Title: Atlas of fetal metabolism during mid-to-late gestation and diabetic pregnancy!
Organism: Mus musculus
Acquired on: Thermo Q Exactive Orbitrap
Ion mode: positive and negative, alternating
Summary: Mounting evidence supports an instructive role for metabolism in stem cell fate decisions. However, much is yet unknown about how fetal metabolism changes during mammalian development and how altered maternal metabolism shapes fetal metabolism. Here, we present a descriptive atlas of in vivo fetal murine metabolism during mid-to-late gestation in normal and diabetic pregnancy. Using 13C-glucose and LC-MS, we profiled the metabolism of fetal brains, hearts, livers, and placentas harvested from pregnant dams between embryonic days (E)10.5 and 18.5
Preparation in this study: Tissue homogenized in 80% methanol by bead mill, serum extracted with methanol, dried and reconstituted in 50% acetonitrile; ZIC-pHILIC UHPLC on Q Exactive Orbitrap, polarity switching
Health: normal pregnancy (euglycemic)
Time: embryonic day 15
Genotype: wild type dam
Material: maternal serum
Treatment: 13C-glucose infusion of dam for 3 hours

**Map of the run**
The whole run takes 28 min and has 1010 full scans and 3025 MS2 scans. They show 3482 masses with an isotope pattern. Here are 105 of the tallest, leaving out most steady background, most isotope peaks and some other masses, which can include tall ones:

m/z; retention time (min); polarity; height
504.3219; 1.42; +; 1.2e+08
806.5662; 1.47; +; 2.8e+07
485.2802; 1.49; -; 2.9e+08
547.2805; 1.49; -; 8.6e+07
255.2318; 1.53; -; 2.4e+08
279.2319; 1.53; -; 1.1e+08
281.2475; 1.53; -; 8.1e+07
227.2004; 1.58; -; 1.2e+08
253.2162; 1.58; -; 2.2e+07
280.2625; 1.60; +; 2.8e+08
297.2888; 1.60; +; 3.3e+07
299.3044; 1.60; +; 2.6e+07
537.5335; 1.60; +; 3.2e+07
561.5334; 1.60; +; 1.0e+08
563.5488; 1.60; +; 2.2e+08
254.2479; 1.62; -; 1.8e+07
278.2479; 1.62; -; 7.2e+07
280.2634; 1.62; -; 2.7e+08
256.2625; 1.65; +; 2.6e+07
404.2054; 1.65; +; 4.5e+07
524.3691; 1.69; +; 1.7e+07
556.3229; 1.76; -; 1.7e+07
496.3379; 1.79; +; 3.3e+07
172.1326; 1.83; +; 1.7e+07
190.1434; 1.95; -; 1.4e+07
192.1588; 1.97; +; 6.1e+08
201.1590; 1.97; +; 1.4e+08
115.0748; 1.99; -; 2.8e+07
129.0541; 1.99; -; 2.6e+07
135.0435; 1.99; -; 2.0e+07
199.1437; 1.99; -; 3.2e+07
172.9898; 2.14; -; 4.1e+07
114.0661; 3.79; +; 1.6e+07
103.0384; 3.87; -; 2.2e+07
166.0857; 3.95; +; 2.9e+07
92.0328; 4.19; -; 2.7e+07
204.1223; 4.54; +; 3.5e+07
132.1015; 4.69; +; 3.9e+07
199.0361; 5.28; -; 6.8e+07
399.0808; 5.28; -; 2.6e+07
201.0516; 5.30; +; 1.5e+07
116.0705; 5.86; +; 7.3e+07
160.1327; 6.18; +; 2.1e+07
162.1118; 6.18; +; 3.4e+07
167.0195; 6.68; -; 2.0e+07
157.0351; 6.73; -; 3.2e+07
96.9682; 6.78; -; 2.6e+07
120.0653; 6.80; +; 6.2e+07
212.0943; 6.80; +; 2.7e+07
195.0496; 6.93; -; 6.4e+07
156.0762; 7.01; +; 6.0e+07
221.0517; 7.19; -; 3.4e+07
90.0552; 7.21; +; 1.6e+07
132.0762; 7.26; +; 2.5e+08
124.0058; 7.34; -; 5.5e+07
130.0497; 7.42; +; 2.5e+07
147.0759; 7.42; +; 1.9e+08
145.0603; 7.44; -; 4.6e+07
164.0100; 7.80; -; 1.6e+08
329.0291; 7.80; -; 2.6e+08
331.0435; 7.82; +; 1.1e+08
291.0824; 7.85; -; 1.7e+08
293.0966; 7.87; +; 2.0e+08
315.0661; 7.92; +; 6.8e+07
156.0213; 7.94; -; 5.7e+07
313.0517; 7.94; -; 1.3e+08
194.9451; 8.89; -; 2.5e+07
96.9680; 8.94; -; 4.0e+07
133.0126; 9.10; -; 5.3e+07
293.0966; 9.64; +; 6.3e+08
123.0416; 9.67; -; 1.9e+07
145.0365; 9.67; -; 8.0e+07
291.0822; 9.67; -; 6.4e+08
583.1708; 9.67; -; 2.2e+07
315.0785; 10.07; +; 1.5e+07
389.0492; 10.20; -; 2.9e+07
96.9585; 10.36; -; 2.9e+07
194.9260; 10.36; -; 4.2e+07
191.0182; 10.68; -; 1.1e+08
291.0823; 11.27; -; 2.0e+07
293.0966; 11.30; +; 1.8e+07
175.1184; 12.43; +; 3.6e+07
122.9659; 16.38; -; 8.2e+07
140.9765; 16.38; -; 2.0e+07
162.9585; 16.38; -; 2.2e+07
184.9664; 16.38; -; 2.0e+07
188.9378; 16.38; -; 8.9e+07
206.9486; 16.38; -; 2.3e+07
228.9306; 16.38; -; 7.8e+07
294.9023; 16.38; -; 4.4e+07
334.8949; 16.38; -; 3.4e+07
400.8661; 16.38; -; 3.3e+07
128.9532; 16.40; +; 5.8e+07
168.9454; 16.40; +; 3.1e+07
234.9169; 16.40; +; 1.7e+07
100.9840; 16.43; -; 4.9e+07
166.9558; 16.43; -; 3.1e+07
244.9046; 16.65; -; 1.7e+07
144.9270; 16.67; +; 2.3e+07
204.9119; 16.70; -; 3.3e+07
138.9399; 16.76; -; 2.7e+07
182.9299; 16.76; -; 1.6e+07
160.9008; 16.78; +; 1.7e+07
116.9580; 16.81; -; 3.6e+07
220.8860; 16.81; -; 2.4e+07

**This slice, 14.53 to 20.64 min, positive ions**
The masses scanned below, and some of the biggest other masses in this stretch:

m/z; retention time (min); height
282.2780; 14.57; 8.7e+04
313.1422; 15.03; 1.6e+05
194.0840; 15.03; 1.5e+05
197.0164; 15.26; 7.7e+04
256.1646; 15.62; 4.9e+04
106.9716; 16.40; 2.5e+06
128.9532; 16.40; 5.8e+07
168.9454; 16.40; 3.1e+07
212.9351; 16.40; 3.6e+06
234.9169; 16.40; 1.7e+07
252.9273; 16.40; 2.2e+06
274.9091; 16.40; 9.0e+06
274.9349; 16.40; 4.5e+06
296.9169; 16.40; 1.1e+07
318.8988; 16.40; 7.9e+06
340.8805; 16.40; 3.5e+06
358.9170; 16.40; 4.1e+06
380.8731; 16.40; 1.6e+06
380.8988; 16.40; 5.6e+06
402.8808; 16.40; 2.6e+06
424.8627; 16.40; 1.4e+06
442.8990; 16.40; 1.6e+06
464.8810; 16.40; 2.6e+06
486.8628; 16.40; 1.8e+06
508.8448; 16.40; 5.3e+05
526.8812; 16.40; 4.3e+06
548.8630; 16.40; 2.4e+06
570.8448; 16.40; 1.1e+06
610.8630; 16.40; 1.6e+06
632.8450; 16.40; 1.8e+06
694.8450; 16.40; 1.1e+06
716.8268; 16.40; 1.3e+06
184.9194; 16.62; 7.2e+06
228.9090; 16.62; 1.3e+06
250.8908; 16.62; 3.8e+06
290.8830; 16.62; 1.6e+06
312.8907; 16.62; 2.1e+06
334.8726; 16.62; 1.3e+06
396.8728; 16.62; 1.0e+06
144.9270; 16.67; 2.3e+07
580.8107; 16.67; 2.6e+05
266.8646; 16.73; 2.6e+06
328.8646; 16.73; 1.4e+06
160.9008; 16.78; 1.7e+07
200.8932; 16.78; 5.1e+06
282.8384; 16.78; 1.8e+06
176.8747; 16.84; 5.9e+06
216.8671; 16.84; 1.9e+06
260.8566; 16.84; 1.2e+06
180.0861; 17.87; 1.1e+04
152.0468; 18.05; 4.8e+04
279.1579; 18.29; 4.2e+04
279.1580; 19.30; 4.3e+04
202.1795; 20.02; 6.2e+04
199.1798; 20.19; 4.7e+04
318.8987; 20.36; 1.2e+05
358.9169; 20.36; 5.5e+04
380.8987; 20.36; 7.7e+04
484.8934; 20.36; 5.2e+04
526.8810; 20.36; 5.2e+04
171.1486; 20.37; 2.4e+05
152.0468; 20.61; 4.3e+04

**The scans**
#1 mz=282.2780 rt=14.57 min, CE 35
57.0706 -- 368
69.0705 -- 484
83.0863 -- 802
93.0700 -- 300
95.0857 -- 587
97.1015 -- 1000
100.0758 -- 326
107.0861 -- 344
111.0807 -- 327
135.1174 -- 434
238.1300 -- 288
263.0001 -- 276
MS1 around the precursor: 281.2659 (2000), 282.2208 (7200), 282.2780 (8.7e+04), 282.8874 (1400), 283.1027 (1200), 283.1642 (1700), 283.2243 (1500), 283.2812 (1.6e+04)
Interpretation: Composition C18H36NO+; not identified further. Confidence 1.00.

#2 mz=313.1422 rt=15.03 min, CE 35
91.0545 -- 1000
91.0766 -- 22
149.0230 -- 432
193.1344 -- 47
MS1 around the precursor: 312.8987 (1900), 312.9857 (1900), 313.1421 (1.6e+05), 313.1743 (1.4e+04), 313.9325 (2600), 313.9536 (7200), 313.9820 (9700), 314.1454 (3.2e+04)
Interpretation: Composition C19H21O4+; not identified further. Confidence 1.00.

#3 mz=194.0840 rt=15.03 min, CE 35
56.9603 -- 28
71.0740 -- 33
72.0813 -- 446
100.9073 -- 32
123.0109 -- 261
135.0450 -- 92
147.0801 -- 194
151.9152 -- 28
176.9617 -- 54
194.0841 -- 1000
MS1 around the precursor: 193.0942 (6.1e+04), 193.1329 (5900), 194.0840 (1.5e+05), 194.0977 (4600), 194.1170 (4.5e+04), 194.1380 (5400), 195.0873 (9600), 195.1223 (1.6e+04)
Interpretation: Composition C7H16NO3S+; not identified further. This ion alone may not settle the call. Confidence 0.98.

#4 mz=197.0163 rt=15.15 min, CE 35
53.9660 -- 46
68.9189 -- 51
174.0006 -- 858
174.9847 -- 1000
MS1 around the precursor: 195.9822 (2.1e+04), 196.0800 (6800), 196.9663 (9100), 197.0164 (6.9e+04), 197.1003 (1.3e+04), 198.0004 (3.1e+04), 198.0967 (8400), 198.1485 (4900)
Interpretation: Likely inorganic or metal-containing ion. Confidence 0.65.

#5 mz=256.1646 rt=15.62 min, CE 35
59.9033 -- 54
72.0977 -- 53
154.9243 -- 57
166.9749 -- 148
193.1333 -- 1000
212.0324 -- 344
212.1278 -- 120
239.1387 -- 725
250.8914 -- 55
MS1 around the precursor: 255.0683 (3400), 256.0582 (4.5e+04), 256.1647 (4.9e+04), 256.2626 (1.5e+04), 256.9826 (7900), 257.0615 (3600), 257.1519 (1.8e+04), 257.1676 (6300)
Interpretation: C12H22N3O3+; most likely C12H18N2O3 as [M+NH4]+. No structure assigned. Confidence 0.92.

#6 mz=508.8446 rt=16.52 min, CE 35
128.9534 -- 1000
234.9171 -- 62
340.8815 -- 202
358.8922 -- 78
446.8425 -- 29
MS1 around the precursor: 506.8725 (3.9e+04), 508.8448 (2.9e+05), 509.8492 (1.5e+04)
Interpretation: Likely inorganic or metal-containing ion. Confidence 0.80.

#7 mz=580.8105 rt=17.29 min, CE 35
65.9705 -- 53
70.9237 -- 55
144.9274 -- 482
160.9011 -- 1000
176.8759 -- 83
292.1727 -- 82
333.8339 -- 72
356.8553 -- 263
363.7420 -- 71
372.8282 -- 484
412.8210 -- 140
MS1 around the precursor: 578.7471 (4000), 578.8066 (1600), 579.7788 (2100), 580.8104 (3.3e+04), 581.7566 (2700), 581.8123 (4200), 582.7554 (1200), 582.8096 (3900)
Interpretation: Likely inorganic or metal-containing ion. Confidence 0.80.

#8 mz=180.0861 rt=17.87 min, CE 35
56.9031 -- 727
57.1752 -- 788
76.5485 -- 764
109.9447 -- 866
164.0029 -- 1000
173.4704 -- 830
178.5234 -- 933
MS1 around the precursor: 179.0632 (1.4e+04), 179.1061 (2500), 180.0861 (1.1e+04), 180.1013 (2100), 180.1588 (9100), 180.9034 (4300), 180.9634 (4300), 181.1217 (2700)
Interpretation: Ion formula probably C6H14NO5+. Some main peaks are unassigned, so the spectrum may be mixed. The spectrum may be mixed.

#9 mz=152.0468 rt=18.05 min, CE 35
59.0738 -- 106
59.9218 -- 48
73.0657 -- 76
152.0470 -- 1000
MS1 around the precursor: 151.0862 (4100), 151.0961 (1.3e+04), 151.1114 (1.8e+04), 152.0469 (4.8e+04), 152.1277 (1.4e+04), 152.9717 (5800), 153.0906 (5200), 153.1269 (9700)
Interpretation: Composition C6H11KNO+; not identified further. This ion alone may not settle the call. Confidence 0.90.

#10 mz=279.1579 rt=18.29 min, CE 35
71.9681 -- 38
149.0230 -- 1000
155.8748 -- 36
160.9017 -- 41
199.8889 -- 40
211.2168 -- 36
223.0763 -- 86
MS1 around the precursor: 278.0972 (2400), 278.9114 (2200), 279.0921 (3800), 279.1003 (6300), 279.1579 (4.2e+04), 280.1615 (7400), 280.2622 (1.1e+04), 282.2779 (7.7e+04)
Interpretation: Composition C16H23O4+; not identified further. Confidence 0.99. Likely class: Benzene and substituted derivatives.
Structure candidates for C16H22O4 [M+H]+, most likely first:
- Diisobutyl phthalate, CC(C)COC(=O)c1ccccc1C(=O)OCC(C)C 0.29
- Dibutyl phthalate, CCCCOC(=O)c1ccccc1C(=O)OCCCC 0.07
- Octyl hydrogen phthalate, CCCCCCCCOC(=O)c1ccccc1C(=O)O 0.06
- MEHP, CCCCC(CC)COC(=O)c1ccccc1C(=O)O 0.05
- something else 0.53

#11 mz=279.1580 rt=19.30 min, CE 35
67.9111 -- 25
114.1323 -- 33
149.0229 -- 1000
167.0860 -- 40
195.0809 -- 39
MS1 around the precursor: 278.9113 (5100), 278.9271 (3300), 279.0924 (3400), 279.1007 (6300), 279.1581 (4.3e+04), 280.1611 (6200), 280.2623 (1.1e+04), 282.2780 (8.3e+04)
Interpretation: C16H23O4+; most likely C16H22O4 as [M+H]+. No structure assigned. Confidence 0.72.

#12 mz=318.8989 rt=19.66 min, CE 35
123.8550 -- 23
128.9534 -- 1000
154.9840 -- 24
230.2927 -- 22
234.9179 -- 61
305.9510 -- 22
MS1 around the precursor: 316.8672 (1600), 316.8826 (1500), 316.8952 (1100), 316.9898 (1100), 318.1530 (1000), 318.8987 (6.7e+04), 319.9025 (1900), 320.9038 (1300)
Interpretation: Likely inorganic or metal-containing ion. Confidence 0.65.

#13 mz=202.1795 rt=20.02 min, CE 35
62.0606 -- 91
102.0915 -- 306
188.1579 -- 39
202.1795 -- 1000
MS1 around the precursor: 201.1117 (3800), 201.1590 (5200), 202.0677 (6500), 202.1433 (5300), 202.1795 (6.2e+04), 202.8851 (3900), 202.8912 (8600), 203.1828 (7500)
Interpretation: Composition C11H24NO2+; not identified further. Confidence 0.98.
Structure candidates for C11H23NO2 [M+H]+, most likely first:
- 4-Hydroxy-1-(2-hydroxyethyl)-2,2,6,6-tetramethylpiperidine, CC1(C)CC(O)CC(C)(C)N1CCO 0.46
- something else 0.54

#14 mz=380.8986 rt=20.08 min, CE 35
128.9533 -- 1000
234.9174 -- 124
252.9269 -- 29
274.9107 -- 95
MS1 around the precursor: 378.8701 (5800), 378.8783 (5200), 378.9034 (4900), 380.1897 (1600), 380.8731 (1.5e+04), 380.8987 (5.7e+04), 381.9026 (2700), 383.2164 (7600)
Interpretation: Likely inorganic or metal-containing ion. Confidence 0.80.

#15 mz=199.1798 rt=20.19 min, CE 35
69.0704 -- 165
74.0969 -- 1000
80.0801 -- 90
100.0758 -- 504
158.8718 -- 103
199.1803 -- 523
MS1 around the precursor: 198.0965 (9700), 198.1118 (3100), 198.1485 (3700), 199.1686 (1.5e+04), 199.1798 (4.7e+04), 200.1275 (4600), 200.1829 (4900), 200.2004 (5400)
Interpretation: C11H23N2O+; most likely C11H22N2O as [M+H]+. No structure assigned. Confidence 0.90.
Structure candidates for C11H22N2O [M+H]+, most likely first:
- 3-cyclohexyl-1,1-diethylurea, CCN(CC)C(=O)NC1CCCCC1 0.43
- something else 0.57

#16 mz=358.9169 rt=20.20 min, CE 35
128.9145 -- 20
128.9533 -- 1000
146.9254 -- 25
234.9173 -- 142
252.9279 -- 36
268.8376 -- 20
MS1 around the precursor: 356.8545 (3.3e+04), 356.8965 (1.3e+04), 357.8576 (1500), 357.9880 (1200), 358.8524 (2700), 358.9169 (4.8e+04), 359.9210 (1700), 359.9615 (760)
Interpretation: Likely inorganic or metal-containing ion. Confidence 0.80.

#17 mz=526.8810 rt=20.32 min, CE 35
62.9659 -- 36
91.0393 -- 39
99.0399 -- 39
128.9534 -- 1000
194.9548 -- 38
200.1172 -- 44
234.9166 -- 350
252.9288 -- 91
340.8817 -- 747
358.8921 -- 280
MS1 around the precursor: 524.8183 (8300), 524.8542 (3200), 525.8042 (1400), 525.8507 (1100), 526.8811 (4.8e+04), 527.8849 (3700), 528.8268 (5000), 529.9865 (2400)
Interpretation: Likely inorganic or metal-containing ion. Confidence 0.80.

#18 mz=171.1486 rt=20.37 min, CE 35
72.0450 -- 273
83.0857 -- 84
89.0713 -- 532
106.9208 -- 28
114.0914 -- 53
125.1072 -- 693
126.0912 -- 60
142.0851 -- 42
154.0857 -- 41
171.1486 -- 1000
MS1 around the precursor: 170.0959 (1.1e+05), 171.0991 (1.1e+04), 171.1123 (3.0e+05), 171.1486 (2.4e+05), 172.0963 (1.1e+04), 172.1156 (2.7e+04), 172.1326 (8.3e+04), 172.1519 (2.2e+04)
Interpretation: Losses from the precursor: C2H6O to 125.1072. C9H19N2O+; most likely C9H18N2O as [M+H]+. No structure assigned. Confidence 0.79. The spectrum may be mixed.

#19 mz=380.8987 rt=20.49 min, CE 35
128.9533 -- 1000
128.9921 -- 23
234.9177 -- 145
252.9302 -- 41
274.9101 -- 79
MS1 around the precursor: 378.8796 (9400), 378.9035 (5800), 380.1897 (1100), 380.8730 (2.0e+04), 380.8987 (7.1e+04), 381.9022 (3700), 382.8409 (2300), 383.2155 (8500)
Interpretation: Likely inorganic or metal-containing ion. Confidence 0.80.

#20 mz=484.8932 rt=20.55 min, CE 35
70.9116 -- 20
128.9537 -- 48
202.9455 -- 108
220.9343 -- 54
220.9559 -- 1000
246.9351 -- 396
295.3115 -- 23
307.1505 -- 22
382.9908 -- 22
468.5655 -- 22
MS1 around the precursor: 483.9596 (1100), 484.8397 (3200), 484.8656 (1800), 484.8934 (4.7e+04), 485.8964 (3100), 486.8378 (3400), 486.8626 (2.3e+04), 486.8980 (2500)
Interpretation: Likely inorganic or metal-containing ion. Confidence 0.80.

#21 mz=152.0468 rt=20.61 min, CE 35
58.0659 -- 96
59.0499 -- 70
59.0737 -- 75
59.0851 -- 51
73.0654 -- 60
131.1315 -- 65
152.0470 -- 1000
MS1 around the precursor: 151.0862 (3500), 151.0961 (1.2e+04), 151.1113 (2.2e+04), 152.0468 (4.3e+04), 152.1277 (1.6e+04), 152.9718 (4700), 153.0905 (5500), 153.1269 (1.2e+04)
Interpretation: Composition C6H11KNO+; not identified further. This ion alone may not settle the call. Confidence 0.90.

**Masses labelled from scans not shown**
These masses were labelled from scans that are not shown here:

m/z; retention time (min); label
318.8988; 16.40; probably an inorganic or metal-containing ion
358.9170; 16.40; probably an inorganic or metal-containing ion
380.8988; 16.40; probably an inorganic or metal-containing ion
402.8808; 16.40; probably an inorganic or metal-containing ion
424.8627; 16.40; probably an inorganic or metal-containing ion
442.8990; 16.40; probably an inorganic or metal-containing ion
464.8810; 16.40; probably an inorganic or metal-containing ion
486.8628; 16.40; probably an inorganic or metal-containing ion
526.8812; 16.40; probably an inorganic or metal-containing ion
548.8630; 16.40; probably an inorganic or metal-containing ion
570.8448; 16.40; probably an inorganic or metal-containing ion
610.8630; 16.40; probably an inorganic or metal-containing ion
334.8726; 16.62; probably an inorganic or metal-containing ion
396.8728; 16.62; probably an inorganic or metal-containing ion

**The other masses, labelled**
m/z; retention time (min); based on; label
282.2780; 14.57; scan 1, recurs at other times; C18H36NO+ (perhaps background, or a peak's tail)
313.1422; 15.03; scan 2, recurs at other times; C19H21O4+ (perhaps background, or a peak's tail)
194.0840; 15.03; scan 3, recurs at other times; probably C7H16NO3S+ (perhaps background, or a peak's tail)
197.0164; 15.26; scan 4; probably an inorganic or metal-containing ion
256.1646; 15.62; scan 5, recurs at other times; probably C12H18N2O3 [M+NH4]+ (perhaps background, or a peak's tail)
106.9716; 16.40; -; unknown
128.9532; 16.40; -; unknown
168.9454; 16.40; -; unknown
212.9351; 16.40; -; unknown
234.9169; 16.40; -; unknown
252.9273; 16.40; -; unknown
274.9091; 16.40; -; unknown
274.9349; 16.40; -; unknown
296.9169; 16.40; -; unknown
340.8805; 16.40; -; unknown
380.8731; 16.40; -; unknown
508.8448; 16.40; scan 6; probably an inorganic or metal-containing ion
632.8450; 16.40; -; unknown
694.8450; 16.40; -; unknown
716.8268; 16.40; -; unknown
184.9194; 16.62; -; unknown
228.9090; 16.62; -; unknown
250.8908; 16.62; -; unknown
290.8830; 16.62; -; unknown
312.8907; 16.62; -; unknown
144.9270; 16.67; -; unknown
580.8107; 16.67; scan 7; probably an inorganic or metal-containing ion
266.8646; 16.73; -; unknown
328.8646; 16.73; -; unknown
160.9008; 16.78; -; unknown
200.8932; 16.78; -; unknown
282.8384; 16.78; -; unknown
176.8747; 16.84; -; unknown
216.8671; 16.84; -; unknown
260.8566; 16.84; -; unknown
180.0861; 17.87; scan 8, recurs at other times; tentatively C6H14NO5+ (the spectrum may be mixed) (perhaps background, or a peak's tail)
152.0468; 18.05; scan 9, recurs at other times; probably C6H11KNO+ (perhaps background, or a peak's tail)
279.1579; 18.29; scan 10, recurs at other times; C16H23O4+ (perhaps background, or a peak's tail)
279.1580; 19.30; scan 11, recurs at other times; probably C16H22O4 [M+H]+ (perhaps background, or a peak's tail)
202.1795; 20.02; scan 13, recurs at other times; C11H24NO2+ (perhaps background, or a peak's tail)
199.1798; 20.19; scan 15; probably C11H22N2O [M+H]+
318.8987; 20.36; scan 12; probably an inorganic or metal-containing ion
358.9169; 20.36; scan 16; probably an inorganic or metal-containing ion
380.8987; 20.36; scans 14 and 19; probably an inorganic or metal-containing ion
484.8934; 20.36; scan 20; probably an inorganic or metal-containing ion
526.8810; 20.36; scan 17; probably an inorganic or metal-containing ion
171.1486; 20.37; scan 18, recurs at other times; probably C9H18N2O [M+H]+ (the spectrum may be mixed) (perhaps background, or a peak's tail)
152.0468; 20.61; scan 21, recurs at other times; probably C6H11KNO+ (perhaps background, or a peak's tail)